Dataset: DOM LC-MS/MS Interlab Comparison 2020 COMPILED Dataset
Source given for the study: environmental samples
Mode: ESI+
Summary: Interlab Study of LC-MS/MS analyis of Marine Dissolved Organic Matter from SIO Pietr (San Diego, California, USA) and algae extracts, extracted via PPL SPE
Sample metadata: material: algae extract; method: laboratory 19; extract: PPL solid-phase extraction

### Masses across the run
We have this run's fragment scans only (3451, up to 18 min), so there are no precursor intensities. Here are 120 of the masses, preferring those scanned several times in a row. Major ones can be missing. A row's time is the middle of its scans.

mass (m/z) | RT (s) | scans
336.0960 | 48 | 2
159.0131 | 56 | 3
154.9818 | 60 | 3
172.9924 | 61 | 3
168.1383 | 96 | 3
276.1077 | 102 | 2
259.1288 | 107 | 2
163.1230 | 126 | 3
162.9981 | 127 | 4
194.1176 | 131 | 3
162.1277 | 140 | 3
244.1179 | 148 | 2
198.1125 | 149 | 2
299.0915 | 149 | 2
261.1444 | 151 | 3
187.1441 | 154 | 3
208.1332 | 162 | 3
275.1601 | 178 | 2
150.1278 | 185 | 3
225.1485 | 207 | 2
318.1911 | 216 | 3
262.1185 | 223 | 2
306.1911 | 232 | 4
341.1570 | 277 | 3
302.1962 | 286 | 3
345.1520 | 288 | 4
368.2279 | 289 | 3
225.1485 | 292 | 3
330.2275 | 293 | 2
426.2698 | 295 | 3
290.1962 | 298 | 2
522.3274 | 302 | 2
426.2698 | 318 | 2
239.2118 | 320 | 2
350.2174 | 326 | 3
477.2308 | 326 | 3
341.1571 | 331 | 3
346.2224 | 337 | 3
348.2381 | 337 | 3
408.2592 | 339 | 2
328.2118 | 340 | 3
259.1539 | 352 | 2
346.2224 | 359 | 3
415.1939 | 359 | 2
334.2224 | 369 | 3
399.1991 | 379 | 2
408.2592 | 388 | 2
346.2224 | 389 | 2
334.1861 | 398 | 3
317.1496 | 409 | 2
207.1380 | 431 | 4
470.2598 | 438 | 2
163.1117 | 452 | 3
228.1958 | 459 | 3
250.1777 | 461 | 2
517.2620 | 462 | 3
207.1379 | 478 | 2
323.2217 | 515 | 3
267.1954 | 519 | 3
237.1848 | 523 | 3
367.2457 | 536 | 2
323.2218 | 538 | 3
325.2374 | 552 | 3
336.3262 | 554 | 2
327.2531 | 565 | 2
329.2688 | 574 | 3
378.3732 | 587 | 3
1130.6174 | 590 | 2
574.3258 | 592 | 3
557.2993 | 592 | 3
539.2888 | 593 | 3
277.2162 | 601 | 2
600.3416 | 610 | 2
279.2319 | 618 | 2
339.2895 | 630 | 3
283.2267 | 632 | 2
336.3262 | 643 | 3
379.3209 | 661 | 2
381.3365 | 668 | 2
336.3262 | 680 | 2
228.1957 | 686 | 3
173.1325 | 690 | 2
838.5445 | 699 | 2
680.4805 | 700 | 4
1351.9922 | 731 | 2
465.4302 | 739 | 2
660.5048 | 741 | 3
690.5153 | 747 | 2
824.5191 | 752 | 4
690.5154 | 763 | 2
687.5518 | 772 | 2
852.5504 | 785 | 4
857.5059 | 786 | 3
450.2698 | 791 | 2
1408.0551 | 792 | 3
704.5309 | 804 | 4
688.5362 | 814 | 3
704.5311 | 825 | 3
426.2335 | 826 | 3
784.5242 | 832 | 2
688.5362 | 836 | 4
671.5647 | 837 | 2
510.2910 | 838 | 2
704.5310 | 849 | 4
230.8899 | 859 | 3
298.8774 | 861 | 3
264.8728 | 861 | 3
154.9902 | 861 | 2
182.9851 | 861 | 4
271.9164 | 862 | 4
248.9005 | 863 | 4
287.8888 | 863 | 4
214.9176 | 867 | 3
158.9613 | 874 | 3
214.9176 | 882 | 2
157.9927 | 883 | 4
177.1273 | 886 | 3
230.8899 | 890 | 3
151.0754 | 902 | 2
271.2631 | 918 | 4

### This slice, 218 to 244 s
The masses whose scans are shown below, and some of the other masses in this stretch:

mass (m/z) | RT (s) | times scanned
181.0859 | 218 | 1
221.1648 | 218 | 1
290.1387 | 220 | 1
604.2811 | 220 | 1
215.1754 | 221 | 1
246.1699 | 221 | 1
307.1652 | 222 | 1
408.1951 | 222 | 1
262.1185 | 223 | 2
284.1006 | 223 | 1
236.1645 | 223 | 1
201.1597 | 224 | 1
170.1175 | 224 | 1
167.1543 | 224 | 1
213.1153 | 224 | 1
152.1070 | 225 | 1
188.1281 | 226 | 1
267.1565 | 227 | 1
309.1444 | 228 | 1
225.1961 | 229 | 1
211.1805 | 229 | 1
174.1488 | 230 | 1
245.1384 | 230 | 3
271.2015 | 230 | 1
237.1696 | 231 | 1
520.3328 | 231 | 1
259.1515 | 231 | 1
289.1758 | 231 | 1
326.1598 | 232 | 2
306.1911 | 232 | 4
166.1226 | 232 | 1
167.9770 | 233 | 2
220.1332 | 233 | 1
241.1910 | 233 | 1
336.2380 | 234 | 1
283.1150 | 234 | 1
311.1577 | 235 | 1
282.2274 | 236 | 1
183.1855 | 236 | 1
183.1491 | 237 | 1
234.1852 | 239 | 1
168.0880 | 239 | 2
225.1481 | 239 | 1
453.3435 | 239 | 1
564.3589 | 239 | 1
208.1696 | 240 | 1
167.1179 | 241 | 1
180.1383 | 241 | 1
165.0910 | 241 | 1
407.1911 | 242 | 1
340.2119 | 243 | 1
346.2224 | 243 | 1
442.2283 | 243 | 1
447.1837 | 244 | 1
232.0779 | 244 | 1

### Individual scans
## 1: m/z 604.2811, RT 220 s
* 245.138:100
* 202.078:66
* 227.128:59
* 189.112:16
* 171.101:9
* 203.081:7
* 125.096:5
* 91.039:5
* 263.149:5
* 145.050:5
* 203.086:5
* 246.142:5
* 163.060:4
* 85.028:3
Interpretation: C24H46NO16+; most likely C24H42O16 as [M+NH4]+. No structure assigned.
Peak assignments: m/z 263.149 C12H23O6+; m/z 245.138 C12H21O5+; m/z 227.128 C12H19O4+; m/z 203.086 C16H11+; m/z 189.112 C9H17O4+; m/z 171.101 C9H15O3+; m/z 145.050 C6H9O4+; m/z 91.039 C3H7O3+

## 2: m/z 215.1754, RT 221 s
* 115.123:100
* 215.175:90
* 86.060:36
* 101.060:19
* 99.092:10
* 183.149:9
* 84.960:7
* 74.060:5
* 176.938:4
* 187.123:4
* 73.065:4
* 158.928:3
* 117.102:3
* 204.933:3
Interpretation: C11H23N2O2+; most likely C11H22N2O2 as [M+H]+. No structure assigned.
Peak assignments: m/z 215.175 C11H23N2O2+ precursor; m/z 183.149 C10H19N2O+ (loss of CH4O); m/z 115.123 C6H15N2+; m/z 101.060 C5H9O2+; m/z 99.092 C5H11N2+; m/z 86.060 C4H8NO+; m/z 74.060 C3H8NO+

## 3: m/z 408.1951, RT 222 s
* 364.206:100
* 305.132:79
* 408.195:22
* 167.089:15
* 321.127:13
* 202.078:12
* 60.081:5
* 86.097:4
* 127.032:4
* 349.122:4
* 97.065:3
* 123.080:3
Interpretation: Ion formula probably C20H30N3O4S+.
Peak assignments: m/z 408.195 C20H30N3O4S+ precursor; m/z 364.206 C19H30N3O2S+ (loss of CO2); m/z 321.127 C16H21N2O3S+ (loss of C4H9NO); m/z 305.132 C16H21N2O2S+; m/z 167.089 C10H15S+; m/z 60.081 C3H10N+

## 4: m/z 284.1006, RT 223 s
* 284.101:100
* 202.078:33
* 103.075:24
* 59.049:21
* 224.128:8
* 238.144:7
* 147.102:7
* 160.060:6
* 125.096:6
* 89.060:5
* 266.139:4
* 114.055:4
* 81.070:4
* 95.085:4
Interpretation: The ion is C13H15N3NaO3+. Likely class: Carboxylic acids and derivatives. This ion alone may not settle the call.
Peak assignments: m/z 284.101 C13H15N3NaO3+ precursor; m/z 160.060 C7H9N2NaO+•; m/z 114.055 C5H8NO2+; m/z 103.075 C5H11O2+; m/z 95.085 C7H11+; m/z 81.070 C6H9+; m/z 59.049 C3H7O+

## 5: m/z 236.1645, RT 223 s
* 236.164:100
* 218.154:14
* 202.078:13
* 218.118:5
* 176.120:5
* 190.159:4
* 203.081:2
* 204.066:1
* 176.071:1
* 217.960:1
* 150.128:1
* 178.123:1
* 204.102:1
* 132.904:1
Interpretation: C14H22NO2+; most likely C14H21NO2 as [M+H]+. No structure assigned.
Peak assignments: m/z 236.164 C14H22NO2+ precursor; m/z 218.154 C14H20NO+ (loss of H2O); m/z 190.159 C13H20N+ (loss of CH2O2); m/z 176.120 C12H16O+•; m/z 150.128 C10H16N+ (loss of C4H6O2)

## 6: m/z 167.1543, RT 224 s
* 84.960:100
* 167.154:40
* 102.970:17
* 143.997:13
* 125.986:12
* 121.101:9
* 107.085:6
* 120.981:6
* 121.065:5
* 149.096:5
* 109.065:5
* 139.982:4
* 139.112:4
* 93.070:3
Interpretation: Ion formula probably C10H19N2+. This ion alone may not settle the call. Some main peaks are unassigned, so the spectrum may be mixed.

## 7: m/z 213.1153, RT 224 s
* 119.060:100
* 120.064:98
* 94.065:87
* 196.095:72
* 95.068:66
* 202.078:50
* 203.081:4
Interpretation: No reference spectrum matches. No formula scored well. By mass alone: 119.060 C7H7N2+, 94.065 C6H8N+.

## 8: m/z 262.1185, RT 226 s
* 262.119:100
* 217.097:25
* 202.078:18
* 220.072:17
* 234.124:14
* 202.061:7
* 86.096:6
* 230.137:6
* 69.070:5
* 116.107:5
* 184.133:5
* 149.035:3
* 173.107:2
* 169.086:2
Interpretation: [M+H]+ of C13H15N3O3, probably Imazapyr, CC(C)C1(C)NC(c2ncccc2C(=O)O)=NC1=O. Likely class: Carboxylic acids and derivatives.
Peak assignments: m/z 262.119 C13H16N3O3+ precursor; m/z 234.124 C12H16N3O2+ (loss of CO); m/z 220.072 C10H10N3O3+ (loss of C3H6); m/z 217.097 C12H13N2O2+ (loss of CH3NO); m/z 202.061 C10H8N3O2+ (loss of C3H8O); m/z 173.107 C11H13N2+ (loss of C2H3NO3); m/z 169.086 C9H13O3+ (loss of C4H3N3); m/z 149.035 C7H5N2O2+; m/z 86.096 C5H12N+; m/z 69.070 C5H9+
Structure candidates for C13H15N3O3 [M+H]+, most likely first: Imazapyr, CC(C)C1(C)NC(c2ncccc2C(=O)O)=NC1=O 0.78; something else 0.22

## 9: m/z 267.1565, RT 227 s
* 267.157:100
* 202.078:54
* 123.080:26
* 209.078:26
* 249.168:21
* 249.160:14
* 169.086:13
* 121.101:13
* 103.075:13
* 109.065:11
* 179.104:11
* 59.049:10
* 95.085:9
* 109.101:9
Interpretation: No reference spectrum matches. No formula scored well. By mass alone: 109.101 C8H13+, 103.075 C5H11O2+, 95.085 C7H11+, 59.049 C3H7O+.

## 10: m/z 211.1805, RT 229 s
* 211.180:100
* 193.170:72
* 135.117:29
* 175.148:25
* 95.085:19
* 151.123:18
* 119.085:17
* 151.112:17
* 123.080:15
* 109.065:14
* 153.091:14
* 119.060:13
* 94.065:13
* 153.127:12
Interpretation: C12H23N2O+; most likely C12H22N2O as [M+H]+. No structure assigned.
Peak assignments: m/z 211.180 C12H23N2O+ precursor; m/z 193.170 C12H21N2+ (loss of H2O); m/z 153.127 C10H17O+ (loss of C2H6N2); m/z 151.123 C9H15N2+ (loss of C3H8O); m/z 151.112 C10H15O+ (loss of C2H8N2); m/z 135.117 C10H15+ (loss of C2H8N2O); m/z 119.085 C9H11+; m/z 109.065 C7H9O+; m/z 95.085 C7H11+; m/z 94.065 C6H8N+

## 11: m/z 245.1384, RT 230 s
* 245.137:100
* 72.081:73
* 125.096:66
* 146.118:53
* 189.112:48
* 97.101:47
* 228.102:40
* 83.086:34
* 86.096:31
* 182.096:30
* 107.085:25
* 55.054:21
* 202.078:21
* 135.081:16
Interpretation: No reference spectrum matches. No formula scored well. Mass differences fit C6H10O5 to 83.086. By mass alone: 107.085 C8H11+, 97.101 C7H13+, 86.096 C5H12N+, 83.086 C6H11+, 72.081 C4H10N+, 55.054 C4H7+.

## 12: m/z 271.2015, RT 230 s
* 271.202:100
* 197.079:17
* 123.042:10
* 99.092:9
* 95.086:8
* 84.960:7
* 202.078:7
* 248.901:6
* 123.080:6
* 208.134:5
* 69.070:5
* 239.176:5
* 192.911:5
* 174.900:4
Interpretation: C14H27N2O3+; most likely C14H26N2O3 as [M+H]+. No structure assigned. A better scan would help confirm this.
Peak assignments: m/z 271.202 C14H27N2O3+ precursor; m/z 239.176 C13H23N2O2+ (loss of CH4O); m/z 208.134 C12H18NO2+; m/z 99.092 C5H11N2+; m/z 95.086 C7H11+; m/z 69.070 C5H9+

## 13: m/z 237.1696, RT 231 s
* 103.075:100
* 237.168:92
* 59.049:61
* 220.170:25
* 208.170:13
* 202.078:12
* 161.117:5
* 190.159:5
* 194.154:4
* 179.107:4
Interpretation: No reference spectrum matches. Ranked ion formulas (unconfirmed): C11H25O5+, score 0.71. Top candidate: [M+H]+ of C11H24O5. Under C11H25O5+: peaks explained: 161.117 C8H17O3+, 103.075 C5H11O2+, 59.049 C3H7O+.

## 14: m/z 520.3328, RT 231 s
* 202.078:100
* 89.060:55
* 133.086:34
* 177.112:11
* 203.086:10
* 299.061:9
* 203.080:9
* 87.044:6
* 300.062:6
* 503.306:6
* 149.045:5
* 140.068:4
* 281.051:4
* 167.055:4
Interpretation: Tentatively undecaethylene glycol, OCCOCCOCCOCCOCCOCCOCCOCCOCCOCCOCCO (C22H46O12, [M+NH4]+). Likely class: Organooxygen compounds.
Peak assignments: m/z 503.306 C22H47O12+ (loss of NH3); m/z 203.086 C16H11+; m/z 177.112 C8H17O4+; m/z 167.055 C5H11O6+; m/z 149.045 C5H9O5+; m/z 133.086 C6H13O3+; m/z 89.060 C4H9O2+; m/z 87.044 C4H7O2+
Structure candidates for C22H46O12 [M+NH4]+, most likely first: undecaethylene glycol, OCCOCCOCCOCCOCCOCCOCCOCCOCCOCCOCCO 0.52; something else 0.48

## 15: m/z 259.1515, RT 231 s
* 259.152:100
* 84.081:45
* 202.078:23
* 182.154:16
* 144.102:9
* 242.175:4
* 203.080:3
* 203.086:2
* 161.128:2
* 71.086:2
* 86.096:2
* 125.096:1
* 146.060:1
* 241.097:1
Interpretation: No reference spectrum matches. No formula scored well. By mass alone: 84.081 C5H10N+.

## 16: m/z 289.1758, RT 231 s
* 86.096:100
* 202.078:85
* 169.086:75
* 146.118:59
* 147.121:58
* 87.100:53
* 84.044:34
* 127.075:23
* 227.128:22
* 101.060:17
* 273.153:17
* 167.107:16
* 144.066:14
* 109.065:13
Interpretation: C13H25N2O5+; most likely C13H24N2O5 as [M+H]+. No structure assigned. Likely class: Carboxylic acids and derivatives. A better scan would help confirm this.
Peak assignments: m/z 227.128 C12H19O4+ (loss of CH6N2O); m/z 169.086 C9H13O3+; m/z 167.107 C10H15O2+; m/z 146.118 C7H16NO2+; m/z 144.066 C6H10NO3+; m/z 127.075 C7H11O2+; m/z 109.065 C7H9O+; m/z 101.060 C5H9O2+; m/z 86.096 C5H12N+; m/z 84.044 C4H6NO+
Structure candidates for C13H24N2O5 [M+H]+, most likely first: COC(=O)C(N)CCC(=O)NC(CC(C)C)C(=O)OC (in silico) 0.12; something else 0.88

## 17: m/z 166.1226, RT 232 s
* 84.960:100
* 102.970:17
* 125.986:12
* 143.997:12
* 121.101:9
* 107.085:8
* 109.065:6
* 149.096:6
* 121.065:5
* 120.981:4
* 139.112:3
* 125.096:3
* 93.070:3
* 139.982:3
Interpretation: The ion is C10H16NO+. A better scan would help confirm this. Some main peaks are unassigned, so the spectrum may be mixed.

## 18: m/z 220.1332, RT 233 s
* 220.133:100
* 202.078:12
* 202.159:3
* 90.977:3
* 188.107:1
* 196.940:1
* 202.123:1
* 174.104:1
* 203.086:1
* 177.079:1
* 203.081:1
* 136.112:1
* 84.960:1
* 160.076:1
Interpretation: The ion is C13H18NO2+. This ion alone may not settle the call.

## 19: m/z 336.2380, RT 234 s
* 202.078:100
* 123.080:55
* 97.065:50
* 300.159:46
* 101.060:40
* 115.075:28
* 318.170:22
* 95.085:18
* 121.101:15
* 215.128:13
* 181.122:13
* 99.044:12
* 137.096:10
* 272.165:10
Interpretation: Ion formula probably C16H34NO6+. This spectrum alone may not be enough to confirm it.
Peak assignments: m/z 181.122 C11H17O2+; m/z 115.075 C6H11O2+; m/z 101.060 C5H9O2+; m/z 99.044 C5H7O2+; m/z 97.065 C6H9O+; m/z 95.085 C7H11+

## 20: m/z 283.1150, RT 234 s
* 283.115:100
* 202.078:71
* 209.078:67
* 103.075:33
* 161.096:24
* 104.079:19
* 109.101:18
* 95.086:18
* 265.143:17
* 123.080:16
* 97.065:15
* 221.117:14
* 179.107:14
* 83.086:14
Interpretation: Ion formula probably C12H20NaO6+.
Peak assignments: m/z 283.115 C12H20NaO6+ precursor; m/z 209.078 C9H14NaO4+ (loss of C3H6O2); m/z 179.107 C11H15O2+; m/z 161.096 C11H13O+; m/z 109.101 C8H13+; m/z 103.075 C5H11O2+; m/z 97.065 C6H9O+; m/z 95.086 C7H11+; m/z 83.086 C6H11+

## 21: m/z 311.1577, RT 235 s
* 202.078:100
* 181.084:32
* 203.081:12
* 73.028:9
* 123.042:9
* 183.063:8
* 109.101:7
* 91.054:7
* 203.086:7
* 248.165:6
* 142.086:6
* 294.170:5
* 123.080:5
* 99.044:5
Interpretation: Elutes with scan 16, and together they fit one molecule, C13H24N2O5, as [M+H]+ there and [M+Na]+ here. The ion is then C13H24N2NaO5+.

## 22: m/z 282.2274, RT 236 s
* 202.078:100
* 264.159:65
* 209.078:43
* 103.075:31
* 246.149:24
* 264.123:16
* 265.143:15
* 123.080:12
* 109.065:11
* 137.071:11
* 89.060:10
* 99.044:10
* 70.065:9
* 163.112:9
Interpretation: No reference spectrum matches. No formula scored well. By mass alone: 137.071 C7H9N2O+, 70.065 C4H8N+.

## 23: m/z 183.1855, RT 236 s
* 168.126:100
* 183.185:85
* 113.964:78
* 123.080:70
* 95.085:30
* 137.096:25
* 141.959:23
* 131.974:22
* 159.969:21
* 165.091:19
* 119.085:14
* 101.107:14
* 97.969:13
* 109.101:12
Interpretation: Ion formula probably C11H23N2+. This ion alone may not settle the call.

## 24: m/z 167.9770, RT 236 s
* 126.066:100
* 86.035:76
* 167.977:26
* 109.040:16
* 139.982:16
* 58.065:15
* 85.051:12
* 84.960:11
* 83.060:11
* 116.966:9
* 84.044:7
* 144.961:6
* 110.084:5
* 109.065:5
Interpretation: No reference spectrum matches. No formula scored well. Mass differences fit CO to 139.982.

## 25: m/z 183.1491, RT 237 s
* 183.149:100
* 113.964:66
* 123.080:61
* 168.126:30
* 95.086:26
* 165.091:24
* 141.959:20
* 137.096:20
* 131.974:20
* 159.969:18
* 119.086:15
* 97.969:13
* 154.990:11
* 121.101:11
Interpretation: Ion formula probably C10H19N2O+. This ion alone may not settle the call.

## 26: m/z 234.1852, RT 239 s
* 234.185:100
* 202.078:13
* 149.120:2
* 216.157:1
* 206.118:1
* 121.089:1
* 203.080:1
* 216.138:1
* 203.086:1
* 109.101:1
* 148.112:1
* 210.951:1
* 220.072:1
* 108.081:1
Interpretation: Ion formula probably C15H24NO+.

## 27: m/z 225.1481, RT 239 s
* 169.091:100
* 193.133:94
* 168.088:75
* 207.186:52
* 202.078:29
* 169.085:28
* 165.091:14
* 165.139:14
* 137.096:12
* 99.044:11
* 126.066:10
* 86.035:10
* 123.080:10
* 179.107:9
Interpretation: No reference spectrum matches. No formula scored well. Mass differences fit C4H8 to 169.085. By mass alone: 165.139 C10H17N2+, 165.091 C10H13O2+, 99.044 C5H7O2+.

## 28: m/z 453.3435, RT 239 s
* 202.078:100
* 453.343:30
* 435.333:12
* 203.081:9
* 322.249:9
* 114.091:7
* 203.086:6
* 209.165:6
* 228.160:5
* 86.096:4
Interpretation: Ion formula probably C24H45N4O4+.
Peak assignments: m/z 453.343 C24H45N4O4+ precursor; m/z 435.333 C24H43N4O3+ (loss of H2O); m/z 322.249 C18H32N3O2+; m/z 228.160 C12H22NO3+; m/z 209.165 C12H21N2O+; m/z 203.086 C16H11+; m/z 114.091 C6H12NO+; m/z 86.096 C5H12N+

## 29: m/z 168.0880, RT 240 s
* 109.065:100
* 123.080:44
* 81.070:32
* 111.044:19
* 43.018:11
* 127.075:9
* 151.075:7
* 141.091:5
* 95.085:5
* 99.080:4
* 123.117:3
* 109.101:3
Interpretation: The ion is C6H10N5O+. A better scan would help confirm this.

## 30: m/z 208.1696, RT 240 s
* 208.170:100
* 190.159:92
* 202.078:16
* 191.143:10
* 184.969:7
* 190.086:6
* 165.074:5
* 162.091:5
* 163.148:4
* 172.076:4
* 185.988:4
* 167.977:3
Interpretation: C13H22NO+; most likely C13H21NO as [M+H]+. No structure assigned.
Peak assignments: m/z 208.170 C13H22NO+ precursor; m/z 191.143 C13H19O+ (loss of NH3); m/z 190.159 C13H20N+ (loss of H2O); m/z 163.148 C12H19+ (loss of CH3NO)

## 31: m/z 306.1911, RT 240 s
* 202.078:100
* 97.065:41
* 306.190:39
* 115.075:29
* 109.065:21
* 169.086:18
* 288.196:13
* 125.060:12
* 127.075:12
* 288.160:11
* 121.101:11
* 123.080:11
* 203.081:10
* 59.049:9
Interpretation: Ion formula probably C14H28NO6+. This spectrum alone may not be enough to confirm it.

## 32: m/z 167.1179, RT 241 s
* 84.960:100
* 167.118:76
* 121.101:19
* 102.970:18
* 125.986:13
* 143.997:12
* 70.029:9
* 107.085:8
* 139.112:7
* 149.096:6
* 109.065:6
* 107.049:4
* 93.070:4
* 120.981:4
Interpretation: Ion formula probably C9H15N2O+. Some main peaks are unassigned, so the spectrum may be mixed.

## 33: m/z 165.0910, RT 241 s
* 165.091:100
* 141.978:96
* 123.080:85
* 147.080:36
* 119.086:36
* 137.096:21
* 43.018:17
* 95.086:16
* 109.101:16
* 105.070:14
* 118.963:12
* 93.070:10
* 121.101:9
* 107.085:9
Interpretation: The ion is C10H13O2+.
Peak assignments: m/z 165.091 C10H13O2+ precursor; m/z 147.080 C10H11O+ (loss of H2O); m/z 119.086 C9H11+ (loss of CH2O2); m/z 109.101 C8H13+ (loss of C2O2); m/z 107.085 C8H11+ (loss of C2H2O2); m/z 105.070 C8H9+ (loss of C2H4O2); m/z 95.086 C7H11+ (loss of C3H2O2); m/z 93.070 C7H9+ (loss of C3H4O2); m/z 43.018 C2H3O+

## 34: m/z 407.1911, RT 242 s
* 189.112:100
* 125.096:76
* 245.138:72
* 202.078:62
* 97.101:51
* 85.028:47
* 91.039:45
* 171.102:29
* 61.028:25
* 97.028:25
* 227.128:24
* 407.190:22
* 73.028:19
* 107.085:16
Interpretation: The ion is C18H31O10+.
Peak assignments: m/z 407.190 C18H31O10+ precursor; m/z 245.138 C12H21O5+; m/z 227.128 C12H19O4+; m/z 189.112 C9H17O4+; m/z 171.102 C9H15O3+; m/z 107.085 C8H11+; m/z 97.101 C7H13+; m/z 97.028 C5H5O2+; m/z 91.039 C3H7O3+; m/z 85.028 C4H5O2+; m/z 73.028 C3H5O2+; m/z 61.028 C2H5O2+

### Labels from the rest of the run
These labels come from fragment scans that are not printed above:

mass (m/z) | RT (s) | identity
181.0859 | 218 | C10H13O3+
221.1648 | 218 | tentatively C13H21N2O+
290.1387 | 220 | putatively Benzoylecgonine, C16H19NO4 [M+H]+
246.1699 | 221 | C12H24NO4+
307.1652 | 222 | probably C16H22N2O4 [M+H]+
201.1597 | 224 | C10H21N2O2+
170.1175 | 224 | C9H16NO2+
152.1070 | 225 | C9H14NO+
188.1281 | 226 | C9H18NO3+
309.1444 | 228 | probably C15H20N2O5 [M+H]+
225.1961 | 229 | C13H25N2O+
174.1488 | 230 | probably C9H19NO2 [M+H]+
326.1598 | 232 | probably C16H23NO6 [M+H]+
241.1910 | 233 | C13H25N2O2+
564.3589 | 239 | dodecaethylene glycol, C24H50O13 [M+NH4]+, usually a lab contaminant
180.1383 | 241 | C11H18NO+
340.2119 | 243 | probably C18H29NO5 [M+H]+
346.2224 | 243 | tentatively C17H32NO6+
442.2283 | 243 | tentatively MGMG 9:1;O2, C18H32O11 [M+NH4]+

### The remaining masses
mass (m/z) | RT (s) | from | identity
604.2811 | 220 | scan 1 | probably C24H42O16 [M+NH4]+
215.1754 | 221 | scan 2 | probably C11H22N2O2 [M+H]+
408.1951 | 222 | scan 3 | tentatively C20H30N3O4S+
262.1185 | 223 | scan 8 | likely Imazapyr, C13H15N3O3 [M+H]+
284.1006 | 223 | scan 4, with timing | probably [M+Na]+ of the molecule that gives 262.1185 (likely Imazapyr)
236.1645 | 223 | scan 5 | probably C14H21NO2 [M+H]+
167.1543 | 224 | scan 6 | tentatively C10H19N2+ (the spectrum may be mixed)
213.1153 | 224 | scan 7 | unknown
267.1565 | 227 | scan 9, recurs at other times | unknown (perhaps background, or a peak's tail)
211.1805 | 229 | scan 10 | probably C12H22N2O [M+H]+
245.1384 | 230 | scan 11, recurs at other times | unknown (perhaps background, or a peak's tail)
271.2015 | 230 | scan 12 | probably C14H26N2O3 [M+H]+
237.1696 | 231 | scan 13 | unknown
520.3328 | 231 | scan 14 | tentatively undecaethylene glycol, C22H46O12 [M+NH4]+, usually a lab contaminant
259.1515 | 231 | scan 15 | unknown
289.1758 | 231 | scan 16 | probably C13H24N2O5 [M+H]+
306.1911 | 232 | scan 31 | tentatively C14H28NO6+
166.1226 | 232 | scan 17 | probably C10H16NO+ (the spectrum may be mixed)
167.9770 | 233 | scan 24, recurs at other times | unknown (perhaps background, or a peak's tail)
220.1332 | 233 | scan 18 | probably C13H18NO2+
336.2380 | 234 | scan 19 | tentatively C16H34NO6+
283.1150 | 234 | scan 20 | tentatively C12H20NaO6+
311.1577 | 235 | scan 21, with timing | probably [M+Na]+ of the molecule that gives 289.1758 (C13H24N2O5)
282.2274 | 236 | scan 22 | unknown
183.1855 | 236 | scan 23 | tentatively C11H23N2+
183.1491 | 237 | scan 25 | tentatively C10H19N2O+
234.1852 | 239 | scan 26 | tentatively C15H24NO+
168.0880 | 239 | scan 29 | probably C6H10N5O+
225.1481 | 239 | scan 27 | unknown
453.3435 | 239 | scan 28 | tentatively C24H45N4O4+
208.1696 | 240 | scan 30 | probably C13H21NO [M+H]+
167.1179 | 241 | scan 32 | tentatively C9H15N2O+ (the spectrum may be mixed)
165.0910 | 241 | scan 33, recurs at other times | C10H13O2+ (perhaps background, or a peak's tail)
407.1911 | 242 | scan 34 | C18H31O10+
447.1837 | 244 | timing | probably [M+Na]+ of the molecule that gives 442.2283 (tentatively MGMG 9:1;O2)
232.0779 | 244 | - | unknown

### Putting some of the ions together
- At 223 s, 2 masses probably come from one molecule, likely Imazapyr (C13H15N3O3): 262.1185 [M+H]+ and 284.1006 [M+Na]+.
- At 231 s, 2 masses probably come from one molecule, C13H24N2O5: 289.1758 [M+H]+ and 311.1577 [M+Na]+.
- At 243 s, 2 masses probably come from one molecule, tentatively MGMG 9:1;O2 (C18H32O11): 442.2283 [M+NH4]+ and 447.1837 [M+Na]+.